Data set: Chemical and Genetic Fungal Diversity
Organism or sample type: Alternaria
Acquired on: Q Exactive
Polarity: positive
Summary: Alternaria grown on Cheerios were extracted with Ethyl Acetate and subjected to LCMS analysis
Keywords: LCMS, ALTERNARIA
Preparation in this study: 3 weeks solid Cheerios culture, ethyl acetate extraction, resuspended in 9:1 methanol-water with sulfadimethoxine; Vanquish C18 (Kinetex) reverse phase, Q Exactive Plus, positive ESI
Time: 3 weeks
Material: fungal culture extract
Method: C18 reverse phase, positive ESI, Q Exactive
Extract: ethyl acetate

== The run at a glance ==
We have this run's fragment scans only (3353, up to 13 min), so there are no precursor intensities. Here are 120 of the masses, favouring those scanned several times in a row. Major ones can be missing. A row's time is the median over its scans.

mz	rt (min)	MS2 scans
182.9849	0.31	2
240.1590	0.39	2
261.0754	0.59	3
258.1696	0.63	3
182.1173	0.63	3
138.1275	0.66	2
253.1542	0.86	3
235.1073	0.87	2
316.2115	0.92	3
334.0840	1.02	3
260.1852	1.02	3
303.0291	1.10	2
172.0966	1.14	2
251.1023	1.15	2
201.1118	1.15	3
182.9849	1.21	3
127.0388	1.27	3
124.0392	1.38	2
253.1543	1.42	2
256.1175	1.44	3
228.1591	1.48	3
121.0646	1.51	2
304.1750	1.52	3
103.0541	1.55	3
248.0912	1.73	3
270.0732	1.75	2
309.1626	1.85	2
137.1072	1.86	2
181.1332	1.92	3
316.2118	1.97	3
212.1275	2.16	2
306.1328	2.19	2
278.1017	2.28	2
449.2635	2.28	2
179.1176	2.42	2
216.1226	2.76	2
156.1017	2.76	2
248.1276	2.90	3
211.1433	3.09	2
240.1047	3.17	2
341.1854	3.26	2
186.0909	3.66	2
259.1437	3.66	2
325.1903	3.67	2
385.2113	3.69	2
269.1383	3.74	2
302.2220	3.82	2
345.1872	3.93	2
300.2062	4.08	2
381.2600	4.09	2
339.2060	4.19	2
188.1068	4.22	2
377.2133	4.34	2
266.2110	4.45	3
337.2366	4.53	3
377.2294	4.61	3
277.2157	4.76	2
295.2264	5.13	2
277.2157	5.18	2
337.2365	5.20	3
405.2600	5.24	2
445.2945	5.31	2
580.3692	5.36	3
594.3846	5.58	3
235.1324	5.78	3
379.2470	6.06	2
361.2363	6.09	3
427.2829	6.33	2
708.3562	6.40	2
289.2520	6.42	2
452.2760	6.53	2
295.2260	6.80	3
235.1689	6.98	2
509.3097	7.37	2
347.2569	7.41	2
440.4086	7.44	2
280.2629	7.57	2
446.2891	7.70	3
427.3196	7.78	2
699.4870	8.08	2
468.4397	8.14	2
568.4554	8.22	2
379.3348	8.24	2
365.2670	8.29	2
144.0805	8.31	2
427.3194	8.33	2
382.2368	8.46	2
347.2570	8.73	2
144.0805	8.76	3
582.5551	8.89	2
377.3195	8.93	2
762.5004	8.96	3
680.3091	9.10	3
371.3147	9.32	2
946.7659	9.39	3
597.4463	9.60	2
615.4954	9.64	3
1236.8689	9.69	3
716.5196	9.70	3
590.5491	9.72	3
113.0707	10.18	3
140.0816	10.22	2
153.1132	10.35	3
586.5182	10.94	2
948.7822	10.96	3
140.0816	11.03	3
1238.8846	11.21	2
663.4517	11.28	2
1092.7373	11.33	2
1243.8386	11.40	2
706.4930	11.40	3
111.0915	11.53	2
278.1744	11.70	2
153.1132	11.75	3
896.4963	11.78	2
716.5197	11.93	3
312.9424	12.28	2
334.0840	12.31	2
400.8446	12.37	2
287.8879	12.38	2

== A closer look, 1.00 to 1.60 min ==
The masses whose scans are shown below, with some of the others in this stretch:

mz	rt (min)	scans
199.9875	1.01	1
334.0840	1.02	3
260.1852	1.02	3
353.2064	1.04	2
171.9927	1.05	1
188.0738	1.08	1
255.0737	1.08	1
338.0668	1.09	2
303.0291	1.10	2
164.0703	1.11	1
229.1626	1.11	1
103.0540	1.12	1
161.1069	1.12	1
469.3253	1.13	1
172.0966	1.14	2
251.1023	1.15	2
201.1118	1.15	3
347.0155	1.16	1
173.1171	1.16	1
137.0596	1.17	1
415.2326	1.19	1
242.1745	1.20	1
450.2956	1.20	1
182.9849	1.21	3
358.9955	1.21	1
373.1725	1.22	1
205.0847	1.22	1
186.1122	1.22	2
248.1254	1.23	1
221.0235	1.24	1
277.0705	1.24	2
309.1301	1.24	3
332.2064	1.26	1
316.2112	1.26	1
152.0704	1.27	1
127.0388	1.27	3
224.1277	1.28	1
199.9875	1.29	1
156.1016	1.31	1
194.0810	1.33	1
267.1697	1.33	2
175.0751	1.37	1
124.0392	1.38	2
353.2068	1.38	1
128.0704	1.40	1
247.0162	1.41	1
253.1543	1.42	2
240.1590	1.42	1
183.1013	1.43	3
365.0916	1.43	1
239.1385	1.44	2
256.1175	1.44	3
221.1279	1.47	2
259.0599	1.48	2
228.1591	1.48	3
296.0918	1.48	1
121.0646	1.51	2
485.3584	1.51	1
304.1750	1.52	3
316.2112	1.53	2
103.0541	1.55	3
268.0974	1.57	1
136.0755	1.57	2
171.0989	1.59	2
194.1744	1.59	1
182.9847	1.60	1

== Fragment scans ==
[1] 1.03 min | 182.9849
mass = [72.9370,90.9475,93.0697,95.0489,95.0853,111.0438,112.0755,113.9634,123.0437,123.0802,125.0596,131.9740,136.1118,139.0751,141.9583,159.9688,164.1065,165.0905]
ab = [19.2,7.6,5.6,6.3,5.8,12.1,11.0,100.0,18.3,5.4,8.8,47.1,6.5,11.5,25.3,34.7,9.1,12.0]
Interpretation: Probably not a sample metabolite as such: iron adduct ion, FeC5H7N2O2+. A better scan would help confirm this.

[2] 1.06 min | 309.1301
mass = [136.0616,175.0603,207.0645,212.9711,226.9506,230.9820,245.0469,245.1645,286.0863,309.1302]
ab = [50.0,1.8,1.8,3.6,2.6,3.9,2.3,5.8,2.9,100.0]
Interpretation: Best ion formula, uncertain: C14H22NaO6+. Another ion of the same compound would help confirm this.

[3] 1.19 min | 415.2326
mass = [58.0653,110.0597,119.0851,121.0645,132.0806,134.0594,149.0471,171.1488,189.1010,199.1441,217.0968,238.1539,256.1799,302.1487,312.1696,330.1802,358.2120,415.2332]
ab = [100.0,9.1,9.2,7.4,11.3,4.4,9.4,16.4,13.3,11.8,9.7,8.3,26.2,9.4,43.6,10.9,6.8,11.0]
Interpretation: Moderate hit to Tentoxin, CC(C)CC1NC(=O)C(C)N(C)C(=O)CNC(=O)C(=Cc2ccccc2)N(C)C1=O; C22H30N4O4 as [M+H]+. The formula is firmer than the structure.
Peak assignments: 58.0653: C3H8N+; 132.0806: C9H10N+; 171.1488: C9H19N2O+; 189.1010: C11H13N2O+; 199.1441: C10H19N2O2+; 217.0968: C12H13N2O2+; 238.1539: C12H20N3O2+; 256.1799: C16H22N3+; 312.1696: C18H22N3O2+; 330.1802: C18H24N3O3+ (C4H7NO lost); 358.2120: C20H28N3O3+ (C2H3NO lost); 415.2332: C22H31N4O4+ precursor

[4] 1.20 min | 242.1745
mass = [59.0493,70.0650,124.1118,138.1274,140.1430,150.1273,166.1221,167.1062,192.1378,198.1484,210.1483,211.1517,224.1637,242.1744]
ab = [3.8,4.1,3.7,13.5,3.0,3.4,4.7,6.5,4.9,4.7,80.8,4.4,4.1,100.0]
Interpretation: Ion formula C13H24NO3+; adduct and structure open.
Peak assignments: 59.0493: C3H7O+; 70.0650: C4H8N+; 124.1118: C8H14N+; 138.1274: C9H16N+; 150.1273: C10H16N+ (C3H8O3 lost); 166.1221: C10H16NO+ (C3H8O2 lost); 167.1062: C10H15O2+ (C3H9NO lost); 192.1378: C12H18NO+; 198.1484: C11H20NO2+ (C2H4O lost); 210.1483: C12H20NO2+ (CH4O lost); 224.1637: C13H22NO2+ (H2O lost); 242.1744: C13H24NO3+ precursor

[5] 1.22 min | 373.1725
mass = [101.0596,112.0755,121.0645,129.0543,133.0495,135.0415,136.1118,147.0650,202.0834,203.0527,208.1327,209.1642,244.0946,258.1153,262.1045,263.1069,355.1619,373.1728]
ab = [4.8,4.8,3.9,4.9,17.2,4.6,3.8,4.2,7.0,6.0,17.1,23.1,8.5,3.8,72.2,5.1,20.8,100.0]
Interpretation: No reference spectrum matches. Ranked ion formulas (unconfirmed): C18H26N2NaO5+ 0.18. Mass differences fit H2O to 355.1619. Fragments with one fitting formula: 147.0650 C6H11O4+, 136.1118 C9H14N+, 133.0495 C5H9O4+, 129.0543 C6H9O3+, 121.0645 C8H9O+, 112.0755 C6H10NO+, 101.0596 C5H9O2+.

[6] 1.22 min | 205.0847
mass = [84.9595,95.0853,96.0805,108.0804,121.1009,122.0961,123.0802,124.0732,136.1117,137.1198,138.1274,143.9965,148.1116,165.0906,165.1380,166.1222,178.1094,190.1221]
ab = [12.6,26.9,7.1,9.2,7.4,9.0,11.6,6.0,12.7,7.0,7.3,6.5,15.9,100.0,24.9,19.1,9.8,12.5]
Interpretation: Best ion formula, uncertain: C12H13O3+. A better scan would help confirm this.

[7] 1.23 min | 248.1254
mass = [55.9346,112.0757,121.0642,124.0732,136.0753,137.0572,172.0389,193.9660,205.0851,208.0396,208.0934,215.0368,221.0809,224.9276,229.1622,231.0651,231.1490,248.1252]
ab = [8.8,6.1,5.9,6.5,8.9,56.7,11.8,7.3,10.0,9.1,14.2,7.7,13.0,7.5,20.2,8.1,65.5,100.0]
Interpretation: Best ion formula, uncertain: C12H19NNaO3+. Another ion of the same compound would help confirm this.

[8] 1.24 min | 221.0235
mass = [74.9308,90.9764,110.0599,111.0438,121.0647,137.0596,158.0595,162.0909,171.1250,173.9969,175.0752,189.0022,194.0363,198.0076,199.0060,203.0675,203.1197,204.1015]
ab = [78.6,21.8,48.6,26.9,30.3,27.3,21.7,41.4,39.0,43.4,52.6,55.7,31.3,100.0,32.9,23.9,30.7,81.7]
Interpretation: Probably not a sample metabolite as such: calcium adduct ion, CaC5H12N3O2Cl+.

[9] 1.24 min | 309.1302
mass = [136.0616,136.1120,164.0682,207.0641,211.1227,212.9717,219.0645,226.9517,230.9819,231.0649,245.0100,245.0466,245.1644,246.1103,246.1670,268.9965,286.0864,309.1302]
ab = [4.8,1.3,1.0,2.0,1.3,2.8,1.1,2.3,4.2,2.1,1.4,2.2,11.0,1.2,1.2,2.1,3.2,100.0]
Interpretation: Best ion formula, uncertain: C14H22NaO6+. A better scan would help confirm this.

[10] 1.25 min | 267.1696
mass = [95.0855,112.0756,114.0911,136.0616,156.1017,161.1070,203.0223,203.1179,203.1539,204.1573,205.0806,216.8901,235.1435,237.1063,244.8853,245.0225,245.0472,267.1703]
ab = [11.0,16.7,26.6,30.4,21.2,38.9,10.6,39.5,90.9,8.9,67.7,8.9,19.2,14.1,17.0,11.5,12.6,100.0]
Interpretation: Best ion formula, uncertain: C14H23N2O3+.
Peak assignments: 95.0855: C7H11+; 112.0756: C6H10NO+; 114.0911: C6H12NO+; 156.1017: C8H14NO2+; 161.1070: C10H13N2+; 203.1179: C12H15N2O+; 203.1539: C13H19N2+ (CH2O2 + H2O lost); 235.1435: C13H19N2O2+ (CH4O lost); 267.1703: C14H23N2O3+ precursor

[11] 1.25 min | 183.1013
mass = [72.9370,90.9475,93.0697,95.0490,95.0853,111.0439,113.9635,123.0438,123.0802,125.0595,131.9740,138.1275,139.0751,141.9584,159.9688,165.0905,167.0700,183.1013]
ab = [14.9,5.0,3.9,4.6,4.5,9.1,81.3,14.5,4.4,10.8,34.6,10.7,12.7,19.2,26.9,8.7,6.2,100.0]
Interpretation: C10H15O3+; most likely C10H14O3 as [M+H]+. No structure assigned. Some main peaks are unassigned, so the spectrum may be mixed.

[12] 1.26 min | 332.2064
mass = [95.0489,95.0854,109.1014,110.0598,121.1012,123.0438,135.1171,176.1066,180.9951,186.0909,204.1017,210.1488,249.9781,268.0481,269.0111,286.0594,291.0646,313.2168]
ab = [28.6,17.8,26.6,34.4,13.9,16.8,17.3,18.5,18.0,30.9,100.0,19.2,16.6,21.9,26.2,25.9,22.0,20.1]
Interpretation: Ion formula C16H30NO6+; adduct and structure open. A better scan would help confirm this. Some main peaks are unassigned, so the spectrum may be mixed.

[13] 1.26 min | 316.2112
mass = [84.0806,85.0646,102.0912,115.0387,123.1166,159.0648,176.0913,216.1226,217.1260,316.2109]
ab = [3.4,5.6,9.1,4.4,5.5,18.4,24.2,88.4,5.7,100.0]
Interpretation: [M+H]+ of C16H29NO5; best candidate, uncertain: COC(=O)CCC(=O)OCCN1C(C)(C)CC(O)CC1(C)C.
Ranked candidates for C16H29NO5 [M+H]+: COC(=O)CCC(=O)OCCN1C(C)(C)CC(O)CC1(C)C, p=66%; C=C(CC(=O)OC)OOCCN1C(C)(C)CC(O)CC1(C)C, p=6%; COC(=O)CCC(=O)OCCN1C(C)(C)CCC(O)C1(C)C, p=3%; something else, p=25%
Peak assignments: 85.0646: C5H9O+; 102.0912: C5H12NO+; 115.0387: C5H7O3+; 123.1166: C9H15+; 159.0648: C7H11O4+; 176.0913: C7H14NO4+; 216.1226: C10H18NO4+; 316.2109: C16H30NO5+ precursor

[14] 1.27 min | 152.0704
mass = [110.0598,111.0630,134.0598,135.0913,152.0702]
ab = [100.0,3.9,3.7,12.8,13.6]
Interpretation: Ion formula C8H10NO2+; adduct and structure open.
Peak assignments: 110.0598: C6H8NO+ (C2H2O lost); 152.0702: C8H10NO2+ precursor

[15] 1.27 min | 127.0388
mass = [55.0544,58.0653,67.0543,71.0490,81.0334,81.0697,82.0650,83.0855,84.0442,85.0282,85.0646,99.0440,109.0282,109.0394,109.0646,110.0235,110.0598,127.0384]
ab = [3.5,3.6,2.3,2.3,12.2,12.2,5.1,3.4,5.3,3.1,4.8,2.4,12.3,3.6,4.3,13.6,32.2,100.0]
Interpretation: Ion formula C6H7O3+; adduct and structure open.

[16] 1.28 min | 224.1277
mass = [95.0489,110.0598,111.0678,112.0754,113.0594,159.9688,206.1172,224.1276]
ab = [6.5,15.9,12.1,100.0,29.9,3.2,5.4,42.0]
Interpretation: Ion formula C12H18NO3+; adduct and structure open.
Peak assignments: 95.0489: C6H7O+; 110.0598: C6H8NO+; 112.0754: C6H10NO+; 113.0594: C6H9O2+; 206.1172: C12H16NO2+ (H2O lost); 224.1276: C12H18NO3+ precursor

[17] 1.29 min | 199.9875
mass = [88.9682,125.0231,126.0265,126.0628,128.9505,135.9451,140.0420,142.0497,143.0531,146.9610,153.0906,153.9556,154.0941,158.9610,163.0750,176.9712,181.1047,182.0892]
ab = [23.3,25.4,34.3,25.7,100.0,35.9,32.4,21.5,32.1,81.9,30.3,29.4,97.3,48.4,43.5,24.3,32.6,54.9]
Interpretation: Probably not a sample metabolite as such: iron adduct ion, FeC5H8N2O3+. A better scan would help confirm this.

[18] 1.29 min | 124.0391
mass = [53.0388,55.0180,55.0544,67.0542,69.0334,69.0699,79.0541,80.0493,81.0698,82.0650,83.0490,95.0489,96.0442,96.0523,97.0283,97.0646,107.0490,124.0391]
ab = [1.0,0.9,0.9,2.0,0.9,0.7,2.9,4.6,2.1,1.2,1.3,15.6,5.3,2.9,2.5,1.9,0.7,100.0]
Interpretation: Ion formula C6H6NO2+; adduct and structure open. A better scan would help confirm this.

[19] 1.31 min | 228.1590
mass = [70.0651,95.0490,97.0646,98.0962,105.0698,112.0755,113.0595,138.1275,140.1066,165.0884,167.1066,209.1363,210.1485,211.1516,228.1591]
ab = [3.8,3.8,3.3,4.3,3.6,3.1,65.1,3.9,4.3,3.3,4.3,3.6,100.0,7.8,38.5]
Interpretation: C12H22NO3+; most likely C12H21NO3 as [M+H]+. No structure assigned.
Peak assignments: 98.0962: C6H12N+; 113.0595: C6H9O2+; 140.1066: C8H14NO+ (C4H8O2 lost); 167.1066: C10H15O2+ (C2H7NO lost); 210.1485: C12H20NO2+ (H2O lost); 228.1591: C12H22NO3+ precursor

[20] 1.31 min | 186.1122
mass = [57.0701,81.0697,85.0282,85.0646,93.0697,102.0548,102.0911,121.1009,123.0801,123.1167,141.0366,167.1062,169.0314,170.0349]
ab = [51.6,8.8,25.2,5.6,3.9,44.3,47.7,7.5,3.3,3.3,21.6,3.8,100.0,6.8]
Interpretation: C9H16NO3+; most likely C9H15NO3 as [M+H]+. No structure assigned.
Ranked candidates for C9H15NO3 [M+H]+: CC(=O)CC(=O)NC(=O)CC(C)C (in silico), p=7%; 2-methyl-N-(3-oxobutanoyl)butanamide, CCC(C)C(=O)NC(=O)CC(C)=O, p=6%; N-(3-oxobutanoyl)pentanamide, CCCCC(=O)NC(=O)CC(C)=O, p=4%; something else, p=83%
Peak assignments: 57.0701: C4H9+; 81.0697: C6H9+; 85.0282: C4H5O2+; 85.0646: C5H9O+; 102.0548: C4H8NO2+ (C5H8O lost); 102.0911: C5H12NO+ (C4H4O2 lost)

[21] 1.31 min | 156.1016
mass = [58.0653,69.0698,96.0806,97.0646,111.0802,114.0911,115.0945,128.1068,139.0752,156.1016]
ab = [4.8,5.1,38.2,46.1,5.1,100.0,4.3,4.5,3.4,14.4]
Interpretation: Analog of 2-Acetamidophenol (CC(=O)Nc1ccccc1O); mass difference +4.0313, +H4. That gives C8H13NO2 ([M+H]+). Treat the relationship as a lead only.
Peak assignments: 69.0698: C5H9+ (C3H5NO2 lost); 96.0806: C6H10N+ (C2H4O2 lost); 97.0646: C6H9O+ (C2H5NO lost); 114.0911: C6H12NO+ (C2H2O lost); 156.1016: C8H14NO2+ precursor

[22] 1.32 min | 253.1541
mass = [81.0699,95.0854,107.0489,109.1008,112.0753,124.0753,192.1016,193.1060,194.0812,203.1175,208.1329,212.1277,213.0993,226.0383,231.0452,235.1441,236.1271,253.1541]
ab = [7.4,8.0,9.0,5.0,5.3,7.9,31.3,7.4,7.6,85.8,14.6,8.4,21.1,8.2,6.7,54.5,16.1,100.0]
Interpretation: Ion formula C13H21N2O3+; adduct and structure open.
Peak assignments: 81.0699: C6H9+; 95.0854: C7H11+; 107.0489: C7H7O+; 109.1008: C8H13+; 112.0753: C6H10NO+; 124.0753: C7H10NO+; 192.1016: C11H14NO2+ (C2H7NO lost); 194.0812: C10H12NO3+ (C3H9N lost); 203.1175: C12H15N2O+; 208.1329: C12H18NO2+ (CH3NO lost); 212.1277: C11H18NO3+ (C2H3N lost); 235.1441: C13H19N2O2+ (H2O lost); 236.1271: C13H18NO3+ (NH3 lost); 253.1541: C13H21N2O3+ precursor

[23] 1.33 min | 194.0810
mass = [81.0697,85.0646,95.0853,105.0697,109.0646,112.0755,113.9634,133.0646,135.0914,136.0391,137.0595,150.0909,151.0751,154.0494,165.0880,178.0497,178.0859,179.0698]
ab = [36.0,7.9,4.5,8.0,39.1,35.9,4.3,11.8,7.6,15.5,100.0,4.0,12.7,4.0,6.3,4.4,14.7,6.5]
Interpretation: Ion formula C10H12NO3+; adduct and structure open.
Peak assignments: 81.0697: C6H9+; 85.0646: C5H9O+; 95.0853: C7H11+ (C3HNO3 lost); 105.0697: C8H9+ (C2H3NO3 lost); 109.0646: C7H9O+ (C3H3NO2 lost); 112.0755: C6H10NO+ (C4H2O2 lost); 133.0646: C9H9O+ (CH3NO2 lost); 136.0391: C7H6NO2+ (C3H6O lost); 137.0595: C8H9O2+ (C2H3NO lost); 150.0909: C9H12NO+ (CO2 lost); 151.0751: C9H11O2+ (HNCO lost); 154.0494: C7H8NO3+ (C3H4 lost); 178.0497: C9H8NO3+ (CH4 lost)

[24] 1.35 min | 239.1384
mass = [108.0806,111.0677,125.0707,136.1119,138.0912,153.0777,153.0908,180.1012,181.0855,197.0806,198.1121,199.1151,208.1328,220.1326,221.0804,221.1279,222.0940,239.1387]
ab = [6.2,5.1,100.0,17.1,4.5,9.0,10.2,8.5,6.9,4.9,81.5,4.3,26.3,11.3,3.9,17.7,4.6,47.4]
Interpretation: Ion formula C12H19N2O3+; adduct and structure open.
Peak assignments: 108.0806: C7H10N+; 125.0707: C6H9N2O+; 136.1119: C9H14N+; 138.0912: C8H12NO+; 153.0908: C9H13O2+ (C3H6N2O lost); 180.1012: C10H14NO2+ (C2H5NO lost); 181.0855: C10H13O3+ (C2H6N2 lost); 198.1121: C10H16NO3+ (C2H3N lost); 221.1279: C12H17N2O2+ (H2O lost); 239.1387: C12H19N2O3+ precursor

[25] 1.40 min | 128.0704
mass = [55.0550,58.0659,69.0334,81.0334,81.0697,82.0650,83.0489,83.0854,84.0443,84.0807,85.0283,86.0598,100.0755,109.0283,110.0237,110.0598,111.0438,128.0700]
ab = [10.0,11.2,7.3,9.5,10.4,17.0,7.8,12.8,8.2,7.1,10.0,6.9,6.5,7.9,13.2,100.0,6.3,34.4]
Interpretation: Ion formula C6H10NO2+; adduct and structure open.
Peak assignments: 55.0550: C4H7+ (C2H3NO2 lost); 58.0659: C3H8N+ (C3H2O2 lost); 69.0334: C4H5O+ (C2H5NO lost); 81.0334: C5H5O+ (CH5NO lost); 82.0650: C5H8N+ (CH2O2 lost); 83.0489: C5H7O+ (CH3NO lost); 84.0443: C4H6NO+ (C2H4O lost); 84.0807: C5H10N+ (CO2 lost); 85.0283: C4H5O2+ (C2H5N lost); 86.0598: C4H8NO+ (C2H2O lost); 100.0755: C5H10NO+ (CO lost); 110.0598: C6H8NO+ (H2O lost); 111.0438: C6H7O2+ (NH3 lost); 128.0700: C6H10NO2+ precursor

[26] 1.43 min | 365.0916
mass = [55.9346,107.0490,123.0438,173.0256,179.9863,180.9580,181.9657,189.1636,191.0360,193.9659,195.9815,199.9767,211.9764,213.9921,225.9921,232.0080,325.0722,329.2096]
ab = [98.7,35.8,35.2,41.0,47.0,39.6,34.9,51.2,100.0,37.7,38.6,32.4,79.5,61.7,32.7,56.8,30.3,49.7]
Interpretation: Probably not a sample metabolite as such: iron adduct ion, FeC16H23NO5+.

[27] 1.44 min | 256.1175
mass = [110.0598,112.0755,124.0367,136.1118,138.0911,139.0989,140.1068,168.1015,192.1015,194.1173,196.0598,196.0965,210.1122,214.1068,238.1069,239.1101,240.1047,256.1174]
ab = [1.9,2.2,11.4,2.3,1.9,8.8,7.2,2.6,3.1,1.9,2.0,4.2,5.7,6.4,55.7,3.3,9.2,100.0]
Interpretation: C12H18NO5+; most likely C12H17NO5 as [M+H]+. No structure assigned.
Peak assignments: 136.1118: C9H14N+; 140.1068: C8H14NO+; 168.1015: C9H14NO2+ (C3H4O3 lost); 192.1015: C11H14NO2+ (CH2O2 + H2O lost); 196.0965: C10H14NO3+ (C2H4O2 lost); 210.1122: C11H16NO3+ (CH2O2 lost); 214.1068: C10H16NO4+ (C2H2O lost); 238.1069: C12H16NO4+ (H2O lost); 256.1174: C12H18NO5+ precursor

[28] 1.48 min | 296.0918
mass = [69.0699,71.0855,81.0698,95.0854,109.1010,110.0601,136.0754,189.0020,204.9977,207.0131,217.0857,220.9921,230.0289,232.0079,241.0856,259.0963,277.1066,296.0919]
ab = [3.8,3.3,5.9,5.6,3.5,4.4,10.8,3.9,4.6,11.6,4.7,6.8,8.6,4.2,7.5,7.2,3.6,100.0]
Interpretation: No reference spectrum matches. Formula: undetermined. Fragments with one fitting formula: 110.0601 C6H8NO+, 95.0854 C7H11+, 81.0698 C6H9+, 71.0855 C5H11+, 69.0699 C5H9+.

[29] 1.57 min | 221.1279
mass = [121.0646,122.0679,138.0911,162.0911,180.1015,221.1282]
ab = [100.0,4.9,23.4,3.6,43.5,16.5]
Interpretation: Ion formula C12H17N2O2+; adduct and structure open.
Peak assignments: 121.0646: C8H9O+; 138.0911: C8H12NO+ (C4H5NO lost); 180.1015: C10H14NO2+ (C2H3N lost); 221.1282: C12H17N2O2+ precursor

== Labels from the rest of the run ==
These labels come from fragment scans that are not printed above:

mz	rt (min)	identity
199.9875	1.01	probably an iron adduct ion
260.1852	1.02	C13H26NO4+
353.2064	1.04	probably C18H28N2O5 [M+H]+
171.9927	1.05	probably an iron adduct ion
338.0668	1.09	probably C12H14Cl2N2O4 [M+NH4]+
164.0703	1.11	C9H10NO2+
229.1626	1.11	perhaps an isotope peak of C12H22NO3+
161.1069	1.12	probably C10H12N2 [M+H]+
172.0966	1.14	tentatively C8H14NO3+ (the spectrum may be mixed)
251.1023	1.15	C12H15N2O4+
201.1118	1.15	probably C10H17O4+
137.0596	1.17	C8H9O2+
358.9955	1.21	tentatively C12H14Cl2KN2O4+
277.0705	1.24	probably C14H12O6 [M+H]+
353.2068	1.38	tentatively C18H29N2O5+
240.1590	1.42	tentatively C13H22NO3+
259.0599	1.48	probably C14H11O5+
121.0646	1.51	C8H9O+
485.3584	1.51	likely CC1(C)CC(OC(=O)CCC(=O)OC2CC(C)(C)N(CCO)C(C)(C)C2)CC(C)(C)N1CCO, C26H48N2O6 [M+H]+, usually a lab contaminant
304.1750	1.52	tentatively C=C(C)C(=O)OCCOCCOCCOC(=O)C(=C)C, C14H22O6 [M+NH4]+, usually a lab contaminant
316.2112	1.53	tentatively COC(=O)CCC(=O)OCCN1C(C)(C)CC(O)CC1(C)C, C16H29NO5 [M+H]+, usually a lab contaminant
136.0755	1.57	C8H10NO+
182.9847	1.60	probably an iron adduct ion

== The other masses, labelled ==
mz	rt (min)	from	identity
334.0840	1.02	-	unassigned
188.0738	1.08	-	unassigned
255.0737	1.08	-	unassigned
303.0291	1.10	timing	probably [M+H-H2O]+ of the molecule that gives 338.0668 (C12H14Cl2N2O4)
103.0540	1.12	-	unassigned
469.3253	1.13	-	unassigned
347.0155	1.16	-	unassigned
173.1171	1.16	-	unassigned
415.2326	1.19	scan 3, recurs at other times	tentatively Tentoxin or an isomer, C22H30N4O4 [M+H]+ (perhaps background, or a peak's tail)
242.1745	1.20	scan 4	C13H24NO3+
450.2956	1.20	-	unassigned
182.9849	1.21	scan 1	probably an iron adduct ion
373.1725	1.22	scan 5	unassigned
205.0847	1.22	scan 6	tentatively C12H13O3+
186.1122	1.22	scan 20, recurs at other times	probably C9H15NO3 [M+H]+ (perhaps background, or a peak's tail)
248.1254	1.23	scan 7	tentatively C12H19NNaO3+
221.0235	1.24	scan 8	probably a calcium adduct ion
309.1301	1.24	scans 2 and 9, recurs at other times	tentatively C14H22NaO6+ (perhaps background, or a peak's tail)
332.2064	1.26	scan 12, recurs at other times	probably C16H30NO6+ (the spectrum may be mixed) (perhaps background, or a peak's tail)
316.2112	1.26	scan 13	tentatively COC(=O)CCC(=O)OCCN1C(C)(C)CC(O)CC1(C)C, C16H29NO5 [M+H]+, usually a lab contaminant
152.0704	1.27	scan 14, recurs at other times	C8H10NO2+ (perhaps background, or a peak's tail)
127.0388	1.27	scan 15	probably C6H7O3+
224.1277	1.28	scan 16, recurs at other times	C12H18NO3+ (perhaps background, or a peak's tail)
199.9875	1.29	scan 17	probably an iron adduct ion
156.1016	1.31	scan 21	probably C8H13NO2 [M+H]+
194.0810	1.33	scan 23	C10H12NO3+
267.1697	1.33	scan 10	tentatively C14H23N2O3+
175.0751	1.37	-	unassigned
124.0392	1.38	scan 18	probably C6H6NO2+
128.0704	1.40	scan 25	C6H10NO2+
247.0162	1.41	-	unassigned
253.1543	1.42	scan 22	C13H21N2O3+
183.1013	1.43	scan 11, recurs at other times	probably C10H14O3 [M+H]+ (the spectrum may be mixed) (perhaps background, or a peak's tail)
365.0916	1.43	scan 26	probably an iron adduct ion
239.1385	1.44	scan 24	C12H19N2O3+
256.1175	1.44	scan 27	probably C12H17NO5 [M+H]+
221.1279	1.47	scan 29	C12H17N2O2+
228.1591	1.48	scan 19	probably C12H21NO3 [M+H]+
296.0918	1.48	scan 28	unassigned
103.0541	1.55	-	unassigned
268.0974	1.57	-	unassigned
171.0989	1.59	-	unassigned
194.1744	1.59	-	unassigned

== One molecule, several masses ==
- At 1.09 min, 2 masses probably come from one molecule, C12H14Cl2N2O4: 338.0668 [M+NH4]+ and 303.0291 [M+H-H2O]+.